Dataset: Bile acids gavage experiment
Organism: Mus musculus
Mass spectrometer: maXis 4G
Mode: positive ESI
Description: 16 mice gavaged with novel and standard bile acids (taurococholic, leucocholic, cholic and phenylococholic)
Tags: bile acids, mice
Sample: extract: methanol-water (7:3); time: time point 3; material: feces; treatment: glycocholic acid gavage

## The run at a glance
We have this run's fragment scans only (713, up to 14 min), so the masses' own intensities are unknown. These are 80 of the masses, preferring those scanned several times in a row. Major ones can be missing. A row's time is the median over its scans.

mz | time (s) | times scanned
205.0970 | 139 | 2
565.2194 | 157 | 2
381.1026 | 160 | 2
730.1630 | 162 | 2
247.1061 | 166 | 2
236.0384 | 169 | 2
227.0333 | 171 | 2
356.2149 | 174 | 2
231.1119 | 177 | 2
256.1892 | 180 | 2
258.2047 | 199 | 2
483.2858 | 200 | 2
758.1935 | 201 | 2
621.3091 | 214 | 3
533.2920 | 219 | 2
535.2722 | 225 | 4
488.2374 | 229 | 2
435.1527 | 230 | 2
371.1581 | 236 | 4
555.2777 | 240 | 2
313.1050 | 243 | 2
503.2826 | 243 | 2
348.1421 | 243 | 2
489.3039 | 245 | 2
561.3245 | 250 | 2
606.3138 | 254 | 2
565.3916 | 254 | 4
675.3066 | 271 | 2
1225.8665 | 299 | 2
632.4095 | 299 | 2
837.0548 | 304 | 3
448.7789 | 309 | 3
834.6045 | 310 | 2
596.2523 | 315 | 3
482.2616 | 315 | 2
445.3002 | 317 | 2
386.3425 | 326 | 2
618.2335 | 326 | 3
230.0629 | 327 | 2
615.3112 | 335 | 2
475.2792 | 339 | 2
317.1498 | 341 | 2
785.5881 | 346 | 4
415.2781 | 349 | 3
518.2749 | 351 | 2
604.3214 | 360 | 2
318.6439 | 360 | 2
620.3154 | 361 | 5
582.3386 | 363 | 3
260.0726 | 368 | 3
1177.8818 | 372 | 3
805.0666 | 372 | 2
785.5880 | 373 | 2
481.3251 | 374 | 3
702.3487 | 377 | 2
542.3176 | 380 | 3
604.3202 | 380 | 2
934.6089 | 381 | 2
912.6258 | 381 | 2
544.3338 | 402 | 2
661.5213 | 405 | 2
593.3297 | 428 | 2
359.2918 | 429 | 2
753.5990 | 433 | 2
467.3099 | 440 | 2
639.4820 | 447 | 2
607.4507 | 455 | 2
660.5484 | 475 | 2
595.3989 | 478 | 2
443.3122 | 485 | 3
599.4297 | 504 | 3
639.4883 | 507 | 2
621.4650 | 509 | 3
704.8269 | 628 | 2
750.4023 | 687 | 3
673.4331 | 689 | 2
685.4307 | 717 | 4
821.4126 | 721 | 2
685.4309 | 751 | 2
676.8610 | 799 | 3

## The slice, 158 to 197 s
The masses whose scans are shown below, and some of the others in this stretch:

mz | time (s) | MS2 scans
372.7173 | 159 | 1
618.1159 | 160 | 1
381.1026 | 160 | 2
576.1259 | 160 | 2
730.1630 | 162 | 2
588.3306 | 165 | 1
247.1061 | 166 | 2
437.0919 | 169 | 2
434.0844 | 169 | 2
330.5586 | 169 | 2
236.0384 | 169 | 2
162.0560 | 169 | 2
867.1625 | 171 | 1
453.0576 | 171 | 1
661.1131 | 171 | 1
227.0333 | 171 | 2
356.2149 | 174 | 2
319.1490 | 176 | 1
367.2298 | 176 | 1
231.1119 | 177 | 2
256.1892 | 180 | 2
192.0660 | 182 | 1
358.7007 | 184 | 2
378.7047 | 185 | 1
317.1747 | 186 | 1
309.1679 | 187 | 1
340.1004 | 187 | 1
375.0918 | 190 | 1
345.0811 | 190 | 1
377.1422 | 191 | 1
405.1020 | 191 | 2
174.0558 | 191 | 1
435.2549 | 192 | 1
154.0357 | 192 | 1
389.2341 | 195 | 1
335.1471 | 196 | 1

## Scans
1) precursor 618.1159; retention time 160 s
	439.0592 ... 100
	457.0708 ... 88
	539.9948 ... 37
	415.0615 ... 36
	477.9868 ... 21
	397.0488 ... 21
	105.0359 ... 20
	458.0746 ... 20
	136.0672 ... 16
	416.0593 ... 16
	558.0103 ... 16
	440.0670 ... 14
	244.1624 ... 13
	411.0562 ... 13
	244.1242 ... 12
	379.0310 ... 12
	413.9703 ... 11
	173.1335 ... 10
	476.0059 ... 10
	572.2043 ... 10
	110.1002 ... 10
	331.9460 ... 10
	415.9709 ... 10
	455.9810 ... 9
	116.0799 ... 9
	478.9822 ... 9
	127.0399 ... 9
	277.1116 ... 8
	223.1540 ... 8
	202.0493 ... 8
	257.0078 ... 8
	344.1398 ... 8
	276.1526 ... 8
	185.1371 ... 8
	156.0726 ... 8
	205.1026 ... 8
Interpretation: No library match. No confident formula. Fragments with one fitting formula: 173.1335 C13H17+, 127.0399 C6H7O3+.

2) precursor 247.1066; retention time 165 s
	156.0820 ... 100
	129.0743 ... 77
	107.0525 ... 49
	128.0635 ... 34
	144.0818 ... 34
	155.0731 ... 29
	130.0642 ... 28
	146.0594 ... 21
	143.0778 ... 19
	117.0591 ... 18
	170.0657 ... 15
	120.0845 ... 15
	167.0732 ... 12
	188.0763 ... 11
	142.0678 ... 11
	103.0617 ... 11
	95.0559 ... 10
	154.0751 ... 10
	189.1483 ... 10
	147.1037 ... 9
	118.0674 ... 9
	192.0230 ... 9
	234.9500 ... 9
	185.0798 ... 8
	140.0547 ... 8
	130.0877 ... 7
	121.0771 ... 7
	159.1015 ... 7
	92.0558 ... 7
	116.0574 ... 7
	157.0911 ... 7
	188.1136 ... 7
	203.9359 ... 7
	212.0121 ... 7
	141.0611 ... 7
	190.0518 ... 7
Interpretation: Likely formula C13H14N2O3 ([M+H]+, ion C13H15N2O3+). Estimated probability 0.89.
Assigned peaks:
m/z 167.0732 C12H9N+•
m/z 156.0820 C11H10N+ (loss of C2H5NO3)
m/z 155.0731 C11H9N+•
m/z 146.0594 C9H8NO+ (loss of C4H7NO2)
m/z 144.0818 C10H10N+ (loss of C3H5NO3)
m/z 130.0642 C9H8N+ (loss of C4H7NO3)
m/z 128.0635 C10H8+•
m/z 121.0771 C7H9N2+ (loss of C6H6O3)

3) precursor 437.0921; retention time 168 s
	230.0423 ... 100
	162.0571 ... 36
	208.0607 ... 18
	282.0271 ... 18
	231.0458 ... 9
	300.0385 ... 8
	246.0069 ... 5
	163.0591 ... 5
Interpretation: Tentative composition C20H18N2NaO8+. Estimated probability 0.87.
Assigned peaks:
m/z 230.0423 C10H9NNaO4+
m/z 208.0607 C10H10NO4+

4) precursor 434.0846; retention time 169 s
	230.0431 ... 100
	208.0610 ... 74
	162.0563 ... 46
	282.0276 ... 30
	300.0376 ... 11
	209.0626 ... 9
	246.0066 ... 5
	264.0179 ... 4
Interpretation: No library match. Formula candidates: C15H20N3O10S+, score 0.35.

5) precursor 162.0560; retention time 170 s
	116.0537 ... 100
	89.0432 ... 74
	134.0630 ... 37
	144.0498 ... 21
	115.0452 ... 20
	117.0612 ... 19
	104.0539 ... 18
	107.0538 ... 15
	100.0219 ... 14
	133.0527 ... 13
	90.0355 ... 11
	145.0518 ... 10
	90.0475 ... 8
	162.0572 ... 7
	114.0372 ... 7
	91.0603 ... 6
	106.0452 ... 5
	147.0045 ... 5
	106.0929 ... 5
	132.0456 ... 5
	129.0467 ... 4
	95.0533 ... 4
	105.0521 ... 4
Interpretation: Tentative composition C6H12NO2S+. The call may need more than this one scan. Estimated probability 0.70.
Assigned peaks:
m/z 162.0572 precursor
m/z 134.0630 C5H12NOS+ (loss of CO)
m/z 116.0537 C5H10NS+ (loss of CH2O2)
m/z 114.0372 C5H8NS+ (loss of CH4O2)
m/z 107.0538 C4H11OS+ (loss of C2HNO)
m/z 104.0539 C4H10NS+ (loss of C2H2O2)
m/z 100.0219 C4H6NS+ (loss of C2H6O2)
m/z 89.0432 C4H9S+ (loss of C2H3NO2)

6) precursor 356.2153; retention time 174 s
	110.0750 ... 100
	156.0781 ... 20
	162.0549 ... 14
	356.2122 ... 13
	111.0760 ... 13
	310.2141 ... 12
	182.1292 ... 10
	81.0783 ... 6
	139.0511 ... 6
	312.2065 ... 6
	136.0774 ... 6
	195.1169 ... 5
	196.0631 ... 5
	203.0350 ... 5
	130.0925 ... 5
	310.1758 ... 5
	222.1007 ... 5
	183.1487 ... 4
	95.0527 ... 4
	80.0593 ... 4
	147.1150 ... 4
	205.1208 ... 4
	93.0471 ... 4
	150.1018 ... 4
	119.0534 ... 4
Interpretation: Tentative composition C17H30N3O5+. Some main peaks are unassigned, so the spectrum may be mixed.

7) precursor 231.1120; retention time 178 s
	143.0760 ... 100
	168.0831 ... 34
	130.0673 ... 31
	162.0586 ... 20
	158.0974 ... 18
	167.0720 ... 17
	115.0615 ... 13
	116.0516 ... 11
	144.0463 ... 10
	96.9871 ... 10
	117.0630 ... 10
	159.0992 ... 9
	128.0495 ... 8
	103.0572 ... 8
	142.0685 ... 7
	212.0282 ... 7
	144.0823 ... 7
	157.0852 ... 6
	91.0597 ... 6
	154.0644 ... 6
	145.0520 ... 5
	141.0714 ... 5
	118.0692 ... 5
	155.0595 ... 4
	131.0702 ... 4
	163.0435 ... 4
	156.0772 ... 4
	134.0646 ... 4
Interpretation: Likely formula C13H14N2O2 ([M+H]+, ion C13H15N2O2+). Some main peaks are unassigned, so the spectrum may be mixed.

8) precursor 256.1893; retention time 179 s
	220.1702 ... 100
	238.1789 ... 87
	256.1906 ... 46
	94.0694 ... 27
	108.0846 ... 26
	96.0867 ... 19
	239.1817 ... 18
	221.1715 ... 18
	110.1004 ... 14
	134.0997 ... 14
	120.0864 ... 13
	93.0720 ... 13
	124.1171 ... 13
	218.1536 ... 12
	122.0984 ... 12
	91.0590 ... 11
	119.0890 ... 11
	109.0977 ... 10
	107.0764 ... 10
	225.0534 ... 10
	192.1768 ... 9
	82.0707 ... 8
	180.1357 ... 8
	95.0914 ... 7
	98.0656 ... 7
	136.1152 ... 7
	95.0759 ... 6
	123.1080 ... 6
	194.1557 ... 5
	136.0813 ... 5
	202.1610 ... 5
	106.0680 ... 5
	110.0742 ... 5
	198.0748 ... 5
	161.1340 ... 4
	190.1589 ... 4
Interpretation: Ion formula C14H26NO3+; adduct and structure open. A better scan would help confirm this.

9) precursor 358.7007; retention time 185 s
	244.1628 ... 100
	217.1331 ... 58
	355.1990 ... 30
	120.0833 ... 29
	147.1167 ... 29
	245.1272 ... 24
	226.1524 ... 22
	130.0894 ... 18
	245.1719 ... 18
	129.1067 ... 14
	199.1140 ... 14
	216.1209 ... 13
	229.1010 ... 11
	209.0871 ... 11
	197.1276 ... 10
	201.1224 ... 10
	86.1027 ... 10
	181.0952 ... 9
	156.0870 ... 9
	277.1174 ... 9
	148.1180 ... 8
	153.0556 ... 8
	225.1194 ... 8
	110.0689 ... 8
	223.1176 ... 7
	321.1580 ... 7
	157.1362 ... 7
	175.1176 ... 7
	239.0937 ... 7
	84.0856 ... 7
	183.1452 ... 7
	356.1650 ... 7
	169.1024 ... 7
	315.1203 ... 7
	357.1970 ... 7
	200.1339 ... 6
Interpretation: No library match. No confident formula. Fragments with one fitting formula: 153.0556 C8H9O3+, 147.1167 C11H15+.

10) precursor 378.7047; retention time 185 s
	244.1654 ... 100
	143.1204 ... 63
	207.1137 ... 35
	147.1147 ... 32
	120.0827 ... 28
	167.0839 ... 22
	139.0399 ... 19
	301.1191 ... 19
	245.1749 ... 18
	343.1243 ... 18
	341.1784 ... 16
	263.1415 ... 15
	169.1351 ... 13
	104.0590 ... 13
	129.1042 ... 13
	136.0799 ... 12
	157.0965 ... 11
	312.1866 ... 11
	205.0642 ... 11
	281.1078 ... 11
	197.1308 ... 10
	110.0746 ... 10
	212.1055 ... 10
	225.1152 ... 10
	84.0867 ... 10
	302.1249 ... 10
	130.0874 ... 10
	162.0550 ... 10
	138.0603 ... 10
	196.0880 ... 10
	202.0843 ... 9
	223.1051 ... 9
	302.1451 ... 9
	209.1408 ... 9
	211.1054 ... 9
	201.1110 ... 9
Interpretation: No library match. No confident formula. Fragments with one fitting formula: 169.1351 C9H17N2O+, 139.0399 C7H7O3+, 130.0874 C6H12NO2+.

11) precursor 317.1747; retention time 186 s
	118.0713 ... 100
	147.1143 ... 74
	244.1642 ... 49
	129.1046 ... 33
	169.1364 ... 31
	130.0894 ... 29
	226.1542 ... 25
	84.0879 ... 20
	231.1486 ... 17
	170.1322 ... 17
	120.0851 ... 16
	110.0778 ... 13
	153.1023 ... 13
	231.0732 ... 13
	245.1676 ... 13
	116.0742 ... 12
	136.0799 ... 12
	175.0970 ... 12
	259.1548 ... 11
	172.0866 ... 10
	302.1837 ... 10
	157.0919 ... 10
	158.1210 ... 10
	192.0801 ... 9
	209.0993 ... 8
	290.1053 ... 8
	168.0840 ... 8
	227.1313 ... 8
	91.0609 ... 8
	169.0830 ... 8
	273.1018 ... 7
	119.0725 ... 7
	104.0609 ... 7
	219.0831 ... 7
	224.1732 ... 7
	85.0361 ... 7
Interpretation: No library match. No confident formula.

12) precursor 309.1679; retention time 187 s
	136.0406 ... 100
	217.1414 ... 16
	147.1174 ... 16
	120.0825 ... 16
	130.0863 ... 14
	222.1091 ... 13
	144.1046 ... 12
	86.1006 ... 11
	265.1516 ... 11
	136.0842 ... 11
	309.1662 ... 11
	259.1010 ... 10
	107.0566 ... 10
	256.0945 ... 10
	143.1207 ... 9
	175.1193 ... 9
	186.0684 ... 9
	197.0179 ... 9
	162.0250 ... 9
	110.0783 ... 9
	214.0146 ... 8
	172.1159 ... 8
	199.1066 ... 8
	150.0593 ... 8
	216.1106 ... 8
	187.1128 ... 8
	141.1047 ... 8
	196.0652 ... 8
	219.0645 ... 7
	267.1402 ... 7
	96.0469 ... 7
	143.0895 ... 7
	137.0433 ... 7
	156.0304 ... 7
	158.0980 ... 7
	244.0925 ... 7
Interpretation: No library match. No confident formula. Precursor loses C6H10O5 to 147.1174. Fragments with one fitting formula: 147.1174 C11H15+.

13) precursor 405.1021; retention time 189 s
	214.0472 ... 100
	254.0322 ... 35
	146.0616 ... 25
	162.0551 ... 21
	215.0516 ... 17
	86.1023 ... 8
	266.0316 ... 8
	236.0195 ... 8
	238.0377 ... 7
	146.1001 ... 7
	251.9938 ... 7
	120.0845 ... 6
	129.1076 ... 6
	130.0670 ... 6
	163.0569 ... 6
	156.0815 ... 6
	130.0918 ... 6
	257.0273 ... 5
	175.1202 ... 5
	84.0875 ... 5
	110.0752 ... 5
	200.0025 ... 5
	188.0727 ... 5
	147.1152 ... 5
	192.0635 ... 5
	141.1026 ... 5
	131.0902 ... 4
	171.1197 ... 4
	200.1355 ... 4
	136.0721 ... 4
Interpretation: Tentatively (2-oxo-2,3-dihydro-1H-indol-3-yl)acetic acid, O=C(O)CC1C(O)=Nc2ccccc21 (C10H9NO3, [2M+Na]+). Another ion of the same compound would help confirm this. Estimated probability 0.66.
Assigned peaks:
m/z 236.0195 C10H6NO6+ (loss of C10H12NNa)
m/z 214.0472 C10H9NNaO3+ (loss of C10H9NO3)
m/z 192.0635 C8H11NNaO3+
m/z 162.0551 C9H8NO2+
m/z 156.0815 C11H10N+

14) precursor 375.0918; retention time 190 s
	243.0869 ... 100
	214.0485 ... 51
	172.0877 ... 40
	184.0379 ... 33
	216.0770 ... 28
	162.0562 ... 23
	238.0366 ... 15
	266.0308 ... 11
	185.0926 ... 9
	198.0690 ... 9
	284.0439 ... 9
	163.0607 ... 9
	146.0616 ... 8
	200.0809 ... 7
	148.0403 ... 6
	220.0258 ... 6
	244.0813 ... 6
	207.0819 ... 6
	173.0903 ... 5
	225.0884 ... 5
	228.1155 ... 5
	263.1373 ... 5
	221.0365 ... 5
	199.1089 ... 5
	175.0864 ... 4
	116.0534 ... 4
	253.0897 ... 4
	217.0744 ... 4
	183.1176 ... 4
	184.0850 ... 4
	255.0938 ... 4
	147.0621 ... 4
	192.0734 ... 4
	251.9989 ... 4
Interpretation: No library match. Formula candidates: C16H15N4O7+, score 0.16.

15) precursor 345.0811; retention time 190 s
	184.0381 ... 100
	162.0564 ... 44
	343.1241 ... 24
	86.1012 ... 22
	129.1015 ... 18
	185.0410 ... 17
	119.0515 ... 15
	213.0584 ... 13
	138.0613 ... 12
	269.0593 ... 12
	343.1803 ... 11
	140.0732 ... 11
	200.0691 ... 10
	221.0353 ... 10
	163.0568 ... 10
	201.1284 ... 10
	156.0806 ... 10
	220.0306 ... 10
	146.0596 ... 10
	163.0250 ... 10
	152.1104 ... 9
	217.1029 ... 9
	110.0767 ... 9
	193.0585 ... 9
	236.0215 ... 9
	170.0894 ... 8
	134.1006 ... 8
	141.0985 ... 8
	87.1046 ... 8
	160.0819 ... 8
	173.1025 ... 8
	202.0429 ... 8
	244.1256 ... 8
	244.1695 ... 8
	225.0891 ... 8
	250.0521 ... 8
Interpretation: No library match. No confident formula. Fragments with one fitting formula: 173.1025 C6H13N4O2+.

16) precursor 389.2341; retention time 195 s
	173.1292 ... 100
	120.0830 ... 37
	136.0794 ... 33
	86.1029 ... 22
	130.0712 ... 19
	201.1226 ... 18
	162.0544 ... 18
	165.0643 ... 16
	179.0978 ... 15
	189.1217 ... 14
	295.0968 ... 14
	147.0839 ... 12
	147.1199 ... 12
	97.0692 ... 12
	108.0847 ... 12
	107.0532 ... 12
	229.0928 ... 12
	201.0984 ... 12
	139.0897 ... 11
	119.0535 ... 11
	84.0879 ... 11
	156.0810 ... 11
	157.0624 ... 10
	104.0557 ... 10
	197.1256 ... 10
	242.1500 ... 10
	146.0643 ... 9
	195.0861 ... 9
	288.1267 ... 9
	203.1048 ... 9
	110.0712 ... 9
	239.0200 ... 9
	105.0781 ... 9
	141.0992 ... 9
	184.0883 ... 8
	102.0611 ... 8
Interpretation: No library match. No confident formula. Fragments with one fitting formula: 156.0810 C11H10N+.

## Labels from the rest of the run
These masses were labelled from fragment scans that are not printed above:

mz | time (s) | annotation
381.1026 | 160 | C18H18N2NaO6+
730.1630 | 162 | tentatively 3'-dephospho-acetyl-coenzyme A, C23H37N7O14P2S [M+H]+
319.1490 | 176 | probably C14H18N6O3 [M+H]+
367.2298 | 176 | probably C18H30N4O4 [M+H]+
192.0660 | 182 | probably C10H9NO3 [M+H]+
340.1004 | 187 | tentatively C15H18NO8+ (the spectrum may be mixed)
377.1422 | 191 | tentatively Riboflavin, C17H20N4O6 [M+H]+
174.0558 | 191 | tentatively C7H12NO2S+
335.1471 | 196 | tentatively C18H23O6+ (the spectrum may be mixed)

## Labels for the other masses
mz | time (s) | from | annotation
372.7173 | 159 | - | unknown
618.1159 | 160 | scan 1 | unknown
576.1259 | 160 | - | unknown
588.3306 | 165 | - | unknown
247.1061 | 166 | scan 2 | probably C13H14N2O3 [M+H]+
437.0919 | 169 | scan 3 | tentatively C20H18N2NaO8+
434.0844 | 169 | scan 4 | unknown
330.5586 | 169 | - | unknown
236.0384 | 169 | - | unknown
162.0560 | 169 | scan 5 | tentatively C6H12NO2S+
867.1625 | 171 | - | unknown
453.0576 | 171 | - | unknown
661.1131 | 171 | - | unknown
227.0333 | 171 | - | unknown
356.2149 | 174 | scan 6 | tentatively C17H30N3O5+ (the spectrum may be mixed)
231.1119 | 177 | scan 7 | probably C13H14N2O2 [M+H]+ (the spectrum may be mixed)
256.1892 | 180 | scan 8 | probably C14H26NO3+
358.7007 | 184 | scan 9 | unknown
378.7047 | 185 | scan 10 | unknown
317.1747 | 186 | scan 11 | unknown
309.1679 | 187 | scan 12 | unknown
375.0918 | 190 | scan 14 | unknown
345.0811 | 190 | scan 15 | unknown
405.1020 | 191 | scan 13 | tentatively (2-oxo-2,3-dihydro-1H-indol-3-yl)acetic acid, C10H9NO3 [2M+Na]+
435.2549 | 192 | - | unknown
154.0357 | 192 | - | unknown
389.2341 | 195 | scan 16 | unknown